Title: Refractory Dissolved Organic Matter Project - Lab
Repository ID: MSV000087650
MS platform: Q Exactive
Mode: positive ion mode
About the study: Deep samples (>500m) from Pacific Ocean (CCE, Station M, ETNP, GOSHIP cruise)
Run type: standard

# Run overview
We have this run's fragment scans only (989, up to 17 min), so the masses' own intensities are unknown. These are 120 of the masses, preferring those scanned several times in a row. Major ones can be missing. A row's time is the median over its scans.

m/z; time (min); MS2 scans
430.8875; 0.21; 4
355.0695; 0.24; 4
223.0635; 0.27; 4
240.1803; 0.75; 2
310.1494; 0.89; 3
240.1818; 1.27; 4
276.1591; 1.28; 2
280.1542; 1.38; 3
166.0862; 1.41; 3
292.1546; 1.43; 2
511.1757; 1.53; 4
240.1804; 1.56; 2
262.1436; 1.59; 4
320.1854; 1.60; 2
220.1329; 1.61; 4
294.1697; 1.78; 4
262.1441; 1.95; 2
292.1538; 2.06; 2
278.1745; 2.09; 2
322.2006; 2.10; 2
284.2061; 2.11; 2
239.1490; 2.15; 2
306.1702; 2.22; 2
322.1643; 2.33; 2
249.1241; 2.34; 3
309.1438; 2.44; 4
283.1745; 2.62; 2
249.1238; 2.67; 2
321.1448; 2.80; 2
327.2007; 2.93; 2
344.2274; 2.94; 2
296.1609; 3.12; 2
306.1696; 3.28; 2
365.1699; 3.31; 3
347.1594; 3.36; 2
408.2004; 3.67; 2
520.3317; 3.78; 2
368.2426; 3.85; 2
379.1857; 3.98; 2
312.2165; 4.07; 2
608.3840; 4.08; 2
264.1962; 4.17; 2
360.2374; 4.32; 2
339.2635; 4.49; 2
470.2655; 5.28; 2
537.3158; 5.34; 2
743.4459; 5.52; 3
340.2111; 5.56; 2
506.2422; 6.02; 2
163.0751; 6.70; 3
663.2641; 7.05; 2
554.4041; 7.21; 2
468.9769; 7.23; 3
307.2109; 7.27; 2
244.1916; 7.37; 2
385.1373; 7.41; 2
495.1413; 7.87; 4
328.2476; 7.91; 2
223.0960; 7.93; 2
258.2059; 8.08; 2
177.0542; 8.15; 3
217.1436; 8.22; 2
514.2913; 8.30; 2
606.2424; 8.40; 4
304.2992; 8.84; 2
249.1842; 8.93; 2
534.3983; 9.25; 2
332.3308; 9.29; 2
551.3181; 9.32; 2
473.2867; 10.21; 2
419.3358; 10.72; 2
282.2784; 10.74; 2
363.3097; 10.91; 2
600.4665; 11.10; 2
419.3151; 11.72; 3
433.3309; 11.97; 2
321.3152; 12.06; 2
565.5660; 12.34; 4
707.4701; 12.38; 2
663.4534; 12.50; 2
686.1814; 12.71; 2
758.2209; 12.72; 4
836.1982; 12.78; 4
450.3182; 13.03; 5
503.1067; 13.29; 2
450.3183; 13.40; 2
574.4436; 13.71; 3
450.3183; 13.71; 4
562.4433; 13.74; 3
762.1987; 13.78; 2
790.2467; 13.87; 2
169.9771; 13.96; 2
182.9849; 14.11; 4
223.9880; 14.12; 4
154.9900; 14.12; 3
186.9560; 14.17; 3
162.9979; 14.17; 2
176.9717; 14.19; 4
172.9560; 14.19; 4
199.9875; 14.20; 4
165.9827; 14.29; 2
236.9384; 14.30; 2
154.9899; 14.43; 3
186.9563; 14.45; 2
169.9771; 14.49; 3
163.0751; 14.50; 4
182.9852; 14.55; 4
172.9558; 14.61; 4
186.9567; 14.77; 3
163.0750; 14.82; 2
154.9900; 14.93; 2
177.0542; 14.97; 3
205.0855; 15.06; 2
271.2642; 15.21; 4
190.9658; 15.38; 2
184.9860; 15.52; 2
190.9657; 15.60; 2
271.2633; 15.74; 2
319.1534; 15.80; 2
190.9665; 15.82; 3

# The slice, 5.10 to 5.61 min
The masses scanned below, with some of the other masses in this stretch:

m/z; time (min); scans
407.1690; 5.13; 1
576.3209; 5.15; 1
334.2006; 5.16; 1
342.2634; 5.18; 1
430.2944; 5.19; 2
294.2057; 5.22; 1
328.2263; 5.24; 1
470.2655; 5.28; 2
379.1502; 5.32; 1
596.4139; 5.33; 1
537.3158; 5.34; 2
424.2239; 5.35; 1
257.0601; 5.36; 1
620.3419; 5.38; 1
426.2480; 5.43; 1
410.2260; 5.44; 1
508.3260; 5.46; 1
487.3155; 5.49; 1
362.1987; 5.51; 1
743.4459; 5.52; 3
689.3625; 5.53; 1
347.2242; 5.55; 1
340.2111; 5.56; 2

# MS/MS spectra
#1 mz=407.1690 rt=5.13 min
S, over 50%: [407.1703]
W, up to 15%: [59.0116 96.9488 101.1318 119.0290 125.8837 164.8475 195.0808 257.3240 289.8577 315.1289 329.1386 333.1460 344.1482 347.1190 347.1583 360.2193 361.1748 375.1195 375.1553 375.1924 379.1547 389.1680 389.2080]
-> Composition C21H27O8+; not identified further. This scan alone may not settle the call.

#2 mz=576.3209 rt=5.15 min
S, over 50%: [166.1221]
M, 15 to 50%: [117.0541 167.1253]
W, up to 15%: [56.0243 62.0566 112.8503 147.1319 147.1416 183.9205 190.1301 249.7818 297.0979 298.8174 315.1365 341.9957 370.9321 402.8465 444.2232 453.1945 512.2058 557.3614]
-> Composition C24H50NO14+; not identified further. This scan alone may not settle the call. Estimated probability 0.92.
Assigned peaks: m/z 315.1365 C22H19O2+; m/z 166.1221 C10H16NO+; m/z 117.0541 C5H9O3+

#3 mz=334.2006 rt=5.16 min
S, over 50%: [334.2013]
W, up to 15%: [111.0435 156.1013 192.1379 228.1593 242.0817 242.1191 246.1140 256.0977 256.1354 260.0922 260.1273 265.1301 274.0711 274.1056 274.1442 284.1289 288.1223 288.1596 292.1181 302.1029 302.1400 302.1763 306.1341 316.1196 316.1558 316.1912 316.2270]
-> Best ion formula, uncertain: C19H28NO4+.

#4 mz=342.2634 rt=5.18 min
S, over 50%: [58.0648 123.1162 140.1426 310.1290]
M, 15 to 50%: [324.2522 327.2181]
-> Composition C19H36NO4+; not identified further. Estimated probability 1.00.
Assigned peaks: m/z 324.2522 C19H34NO3+ loss of H2O; m/z 140.1426 C9H18N+; m/z 123.1162 C9H15+; m/z 58.0648 C3H8N+

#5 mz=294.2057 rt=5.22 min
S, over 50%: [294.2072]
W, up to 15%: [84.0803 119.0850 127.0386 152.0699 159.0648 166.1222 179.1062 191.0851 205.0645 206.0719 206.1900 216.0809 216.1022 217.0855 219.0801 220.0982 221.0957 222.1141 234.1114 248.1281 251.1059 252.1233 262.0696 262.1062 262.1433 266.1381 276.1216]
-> Low-mass fragments fit 166.1222 C10H16NO+, 152.0699 C8H10NO2+, 127.0386 C6H7O3+, 119.0850 C9H11+, 84.0803 C5H10N+.

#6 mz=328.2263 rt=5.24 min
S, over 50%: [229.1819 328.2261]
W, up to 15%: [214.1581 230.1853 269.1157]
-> Best ion formula, uncertain: C21H30NO2+. Estimated probability 0.83.
Assigned peaks: m/z 328.2261 C21H30NO2+ (precursor); m/z 229.1819 C16H23N+•

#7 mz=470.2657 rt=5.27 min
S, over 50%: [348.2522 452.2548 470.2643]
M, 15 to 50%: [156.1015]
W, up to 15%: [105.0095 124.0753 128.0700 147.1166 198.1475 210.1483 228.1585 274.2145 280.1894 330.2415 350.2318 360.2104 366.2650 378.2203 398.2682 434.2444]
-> Formula candidates: C29H37NNaO3+, score 0.10. Neutral losses: H2O to 452.2548. Low-mass fragments fit 156.1015 C8H14NO2+.

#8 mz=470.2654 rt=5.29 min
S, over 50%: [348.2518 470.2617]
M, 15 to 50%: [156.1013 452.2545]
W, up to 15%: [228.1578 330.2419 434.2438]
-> Formula candidates: C24H41NO6P+, score 0.89. The first would be C24H40NO6P as [M+H]+. If C24H41NO6P+: assigned ions: 452.2545 C24H39NO5P+, 434.2438 C24H37NO4P+, 348.2518 C21H34NO3+, 330.2419 C21H32NO2+, 228.1578 C12H22NO3+, 156.1013 C8H14NO2+. Neutral losses: H2O to 452.2545, 2 H2O to 434.2438.

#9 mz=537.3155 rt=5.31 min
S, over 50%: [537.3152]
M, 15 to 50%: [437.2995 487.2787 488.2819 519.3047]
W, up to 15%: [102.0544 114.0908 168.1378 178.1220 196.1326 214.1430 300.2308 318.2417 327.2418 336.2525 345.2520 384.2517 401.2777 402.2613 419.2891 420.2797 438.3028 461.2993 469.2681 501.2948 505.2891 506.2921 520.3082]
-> Best ion formula, uncertain: C28H45N2O8+. Estimated probability 0.79.
Assigned peaks: m/z 537.3152 C28H45N2O8+ (precursor); m/z 519.3047 C28H43N2O7+ loss of H2O; m/z 505.2891 C27H41N2O7+ loss of CH4O; m/z 501.2948 C28H41N2O6+ loss of 2 H2O; m/z 487.2787 C27H39N2O6+; m/z 469.2681 C27H37N2O5+; m/z 461.2993 C26H41N2O5+ loss of C2H4O3; m/z 437.2995 C24H41N2O5+; m/z 419.2891 C24H39N2O4+; m/z 402.2613 C24H36NO4+; m/z 401.2777 C24H37N2O3+; m/z 384.2517 C24H34NO3+; m/z 345.2520 C21H33N2O2+; m/z 336.2525 C20H34NO3+; m/z 327.2418 C21H31N2O+; m/z 318.2417 C20H32NO2+; m/z 300.2308 C20H30NO+; m/z 214.1430 C11H20NO3+; m/z 196.1326 C11H18NO2+; m/z 178.1220 C11H16NO+; m/z 168.1378 C10H18NO+; m/z 114.0908 C6H12NO+; m/z 102.0544 C4H8NO2+

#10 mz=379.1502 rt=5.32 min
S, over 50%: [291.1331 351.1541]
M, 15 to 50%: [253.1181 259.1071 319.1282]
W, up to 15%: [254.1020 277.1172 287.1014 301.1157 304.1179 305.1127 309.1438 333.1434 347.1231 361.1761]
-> Formula candidates: C18H23N2O7+, score 0.46. Neutral losses: CO to 351.1541, CH4O to 347.1231, C2H4O2 to 319.1282.

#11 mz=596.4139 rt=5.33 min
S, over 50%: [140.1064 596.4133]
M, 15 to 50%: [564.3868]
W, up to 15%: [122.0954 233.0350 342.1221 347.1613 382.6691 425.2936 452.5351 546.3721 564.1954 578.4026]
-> Neutral losses: CH4O to 564.3868. Low-mass fragments fit 140.1064 C8H14NO+.

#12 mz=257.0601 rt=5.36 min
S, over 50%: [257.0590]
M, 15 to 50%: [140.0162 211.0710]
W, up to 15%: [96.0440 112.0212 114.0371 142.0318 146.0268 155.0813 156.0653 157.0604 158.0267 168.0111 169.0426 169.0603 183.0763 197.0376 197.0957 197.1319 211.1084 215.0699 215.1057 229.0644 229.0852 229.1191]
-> Neutral losses: CO to 229.0644, C2H4O2 to 197.0376. Low-mass fragments fit 157.0604 C6H9N2O3+, 156.0653 C7H10NO3+, 96.0440 C5H6NO+.

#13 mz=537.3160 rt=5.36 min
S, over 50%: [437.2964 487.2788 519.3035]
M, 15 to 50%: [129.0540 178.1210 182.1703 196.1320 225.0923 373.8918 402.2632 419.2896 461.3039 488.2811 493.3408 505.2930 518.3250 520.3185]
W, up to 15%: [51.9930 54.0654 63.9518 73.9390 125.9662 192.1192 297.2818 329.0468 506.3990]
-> Best ion formula, uncertain: C28H45N2O8+. This scan alone may not settle the call.

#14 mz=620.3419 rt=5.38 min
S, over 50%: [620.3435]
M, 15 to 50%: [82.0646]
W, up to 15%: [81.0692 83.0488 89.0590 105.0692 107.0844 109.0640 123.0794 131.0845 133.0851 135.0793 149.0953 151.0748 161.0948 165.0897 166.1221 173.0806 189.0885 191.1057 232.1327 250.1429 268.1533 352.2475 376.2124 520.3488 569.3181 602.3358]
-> Best ion formula, uncertain: C33H50NO10+. Estimated probability 0.81.
Assigned peaks: m/z 620.3435 C33H50NO10+ (precursor); m/z 569.3181 C29H47NO10+•; m/z 352.2475 C20H34NO4+; m/z 268.1533 C14H22NO4+; m/z 250.1429 C14H20NO3+; m/z 232.1327 C14H18NO2+; m/z 191.1057 C12H15O2+; m/z 173.0806 C8H13O4+; m/z 166.1221 C10H16NO+; m/z 165.0897 C10H13O2+; m/z 161.0948 C11H13O+; m/z 151.0748 C9H11O2+; m/z 149.0953 C10H13O+; m/z 135.0793 C9H11O+; m/z 133.0851 C6H13O3+; m/z 131.0845 C10H11+; m/z 123.0794 C8H11O+; m/z 109.0640 C7H9O+; m/z 107.0844 C8H11+; m/z 105.0692 C8H9+; m/z 89.0590 C4H9O2+; m/z 83.0488 C5H7O+; m/z 82.0646 C5H8N+; m/z 81.0692 C6H9+

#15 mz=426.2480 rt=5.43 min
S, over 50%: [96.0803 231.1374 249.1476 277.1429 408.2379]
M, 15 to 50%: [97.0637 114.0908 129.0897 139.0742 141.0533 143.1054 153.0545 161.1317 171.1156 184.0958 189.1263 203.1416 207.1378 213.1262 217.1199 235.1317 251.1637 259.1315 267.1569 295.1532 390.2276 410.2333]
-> Composition C22H36NO7+; not identified further. Estimated probability 0.93.
Assigned peaks: m/z 408.2379 C22H34NO6+ loss of H2O; m/z 295.1532 C16H23O5+; m/z 277.1429 C16H21O4+; m/z 251.1637 C15H23O3+; m/z 249.1476 C15H21O3+; m/z 235.1317 C14H19O3+; m/z 231.1374 C15H19O2+; m/z 213.1262 C15H17O+; m/z 207.1378 C13H19O2+; m/z 203.1416 C14H19O+; m/z 189.1263 C13H17O+; m/z 184.0958 C9H14NO3+; m/z 171.1156 C13H15+; m/z 161.1317 C12H17+; m/z 153.0545 C8H9O3+; m/z 143.1054 C8H15O2+; m/z 141.0533 C7H9O3+; m/z 139.0742 C8H11O2+; m/z 129.0897 C7H13O2+; m/z 114.0908 C6H12NO+; m/z 97.0637 C6H9O+; m/z 96.0803 C6H10N+

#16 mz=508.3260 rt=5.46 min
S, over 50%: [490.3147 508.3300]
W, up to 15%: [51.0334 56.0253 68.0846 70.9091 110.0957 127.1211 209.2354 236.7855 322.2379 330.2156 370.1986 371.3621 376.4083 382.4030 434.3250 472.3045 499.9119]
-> Formula candidates: C28H46NO7+, score 0.92. The first would be C28H45NO7 as [M+H]+. If C28H46NO7+: fragments: 490.3147 C28H44NO6+, 472.3045 C28H42NO5+, 434.3250 C26H44NO4+, 110.0957 C7H12N+. Neutral losses: H2O to 490.3147, 2 H2O to 472.3045, C2H2O3 to 434.3250.

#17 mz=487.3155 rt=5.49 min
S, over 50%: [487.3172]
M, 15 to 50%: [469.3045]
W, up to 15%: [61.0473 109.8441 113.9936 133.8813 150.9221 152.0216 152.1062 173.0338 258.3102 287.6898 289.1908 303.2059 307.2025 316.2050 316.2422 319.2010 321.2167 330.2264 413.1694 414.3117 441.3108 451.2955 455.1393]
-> Composition C28H43N2O5+; not identified further. Estimated probability 0.98.
Assigned peaks: m/z 487.3172 C28H43N2O5+ (precursor); m/z 469.3045 C28H41N2O4+ loss of H2O; m/z 441.3108 C27H41N2O3+ loss of CH2O2; m/z 330.2264 C17H32NO5+; m/z 321.2167 C18H29N2O3+; m/z 303.2059 C18H27N2O2+; m/z 152.1062 C9H14NO+

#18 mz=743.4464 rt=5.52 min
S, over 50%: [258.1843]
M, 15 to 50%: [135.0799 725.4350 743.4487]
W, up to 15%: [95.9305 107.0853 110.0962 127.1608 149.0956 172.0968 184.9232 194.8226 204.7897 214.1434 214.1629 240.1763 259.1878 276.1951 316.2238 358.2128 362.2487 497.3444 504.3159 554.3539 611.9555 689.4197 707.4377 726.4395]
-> Neutral losses: H2O to 725.4350. Low-mass fragments fit 172.0968 C8H14NO3+, 135.0799 C9H11O+, 110.0962 C7H12N+, 107.0853 C8H11+.

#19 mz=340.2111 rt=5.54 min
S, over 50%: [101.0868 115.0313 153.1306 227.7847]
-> Best ion formula, uncertain: C18H30NO5+.

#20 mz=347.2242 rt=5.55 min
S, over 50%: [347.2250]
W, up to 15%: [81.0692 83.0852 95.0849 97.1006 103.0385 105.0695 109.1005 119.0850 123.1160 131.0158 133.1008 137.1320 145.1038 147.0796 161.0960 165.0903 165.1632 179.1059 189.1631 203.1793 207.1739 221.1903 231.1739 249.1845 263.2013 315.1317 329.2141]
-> Formula candidates: C18H35O4S+, score 0.63. The first would be C18H34O4S as [M+H]+. If C18H35O4S+: assigned product ions: 329.2141 C18H33O3S+, 249.1845 C16H25O2+, 231.1739 C16H23O+, 207.1739 C14H23O+, 203.1793 C15H23+, 189.1631 C14H21+, 179.1059 C11H15O2+, 165.1632 C12H21+, 165.0903 C10H13O2+, 161.0960 C11H13O+, 147.0796 C10H11O+, 145.1038 C8H17S+, 137.1320 C10H17+, 133.1008 C10H13+, 131.0158 C5H7O2S+, 123.1160 C9H15+, 119.0850 C9H11+, 109.1005 C8H13+, 105.0695 C8H9+, 103.0385 C4H7O3+, 97.1006 C7H13+, 95.0849 C7H11+, 83.0852 C6H11+, 81.0692 C6H9+. Neutral losses: H2O to 329.2141.

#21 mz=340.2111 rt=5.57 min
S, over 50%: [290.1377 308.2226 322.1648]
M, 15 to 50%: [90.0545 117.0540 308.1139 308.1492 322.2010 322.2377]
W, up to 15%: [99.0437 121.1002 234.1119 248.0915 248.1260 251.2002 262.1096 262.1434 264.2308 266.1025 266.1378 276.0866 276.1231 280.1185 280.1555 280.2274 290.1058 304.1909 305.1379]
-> Neutral losses: H2O to 322.2010. Low-mass fragments fit 117.0540 C5H9O3+, 99.0437 C5H7O2+, 90.0545 C3H8NO2+.

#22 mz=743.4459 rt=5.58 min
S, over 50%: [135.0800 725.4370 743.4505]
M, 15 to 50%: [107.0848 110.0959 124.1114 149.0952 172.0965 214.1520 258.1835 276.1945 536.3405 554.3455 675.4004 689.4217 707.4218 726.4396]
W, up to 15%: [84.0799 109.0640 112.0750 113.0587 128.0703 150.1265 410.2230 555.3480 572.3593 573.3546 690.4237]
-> Formula candidates: C41H63N2O10+, score 0.62. The first would be C41H62N2O10 as [M+H]+. If C41H63N2O10+: fragments: 725.4370 C41H61N2O9+, 707.4218 C41H59N2O8+, 689.4217 C39H61O10+, 554.3455 C33H48NO6+, 536.3405 C26H50NO10+, 276.1945 C17H26NO2+, 258.1835 C17H24NO+, 172.0965 C8H14NO3+, 150.1265 C10H16N+, 149.0952 C10H13O+, 135.0800 C9H11O+, 128.0703 C6H10NO2+, 124.1114 C8H14N+, 113.0587 C6H9O2+, 112.0750 C6H10NO+, 110.0959 C7H12N+, 109.0640 C7H9O+, 107.0848 C8H11+, 84.0799 C5H10N+. Neutral losses: 2 H2O to 707.4218.

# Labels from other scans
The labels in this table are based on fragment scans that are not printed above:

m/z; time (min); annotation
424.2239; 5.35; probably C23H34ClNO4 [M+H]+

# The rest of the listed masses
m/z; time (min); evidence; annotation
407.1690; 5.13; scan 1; probably C21H27O8+
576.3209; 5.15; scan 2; probably C24H50NO14+
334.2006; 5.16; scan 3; tentatively C19H28NO4+
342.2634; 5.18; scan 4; C19H36NO4+
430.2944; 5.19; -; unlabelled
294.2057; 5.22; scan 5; unlabelled
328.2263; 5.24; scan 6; tentatively C21H30NO2+
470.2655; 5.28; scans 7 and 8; unlabelled
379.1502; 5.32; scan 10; unlabelled
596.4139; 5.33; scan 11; unlabelled
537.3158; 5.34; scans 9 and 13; tentatively C28H45N2O8+
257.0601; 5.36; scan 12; unlabelled
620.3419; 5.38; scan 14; tentatively C33H50NO10+
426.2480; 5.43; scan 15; C22H36NO7+
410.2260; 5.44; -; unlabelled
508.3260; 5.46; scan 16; unlabelled
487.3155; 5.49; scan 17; C28H43N2O5+
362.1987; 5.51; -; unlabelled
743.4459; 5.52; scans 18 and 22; unlabelled
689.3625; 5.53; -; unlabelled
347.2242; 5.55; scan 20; unlabelled
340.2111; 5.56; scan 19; tentatively C18H30NO5+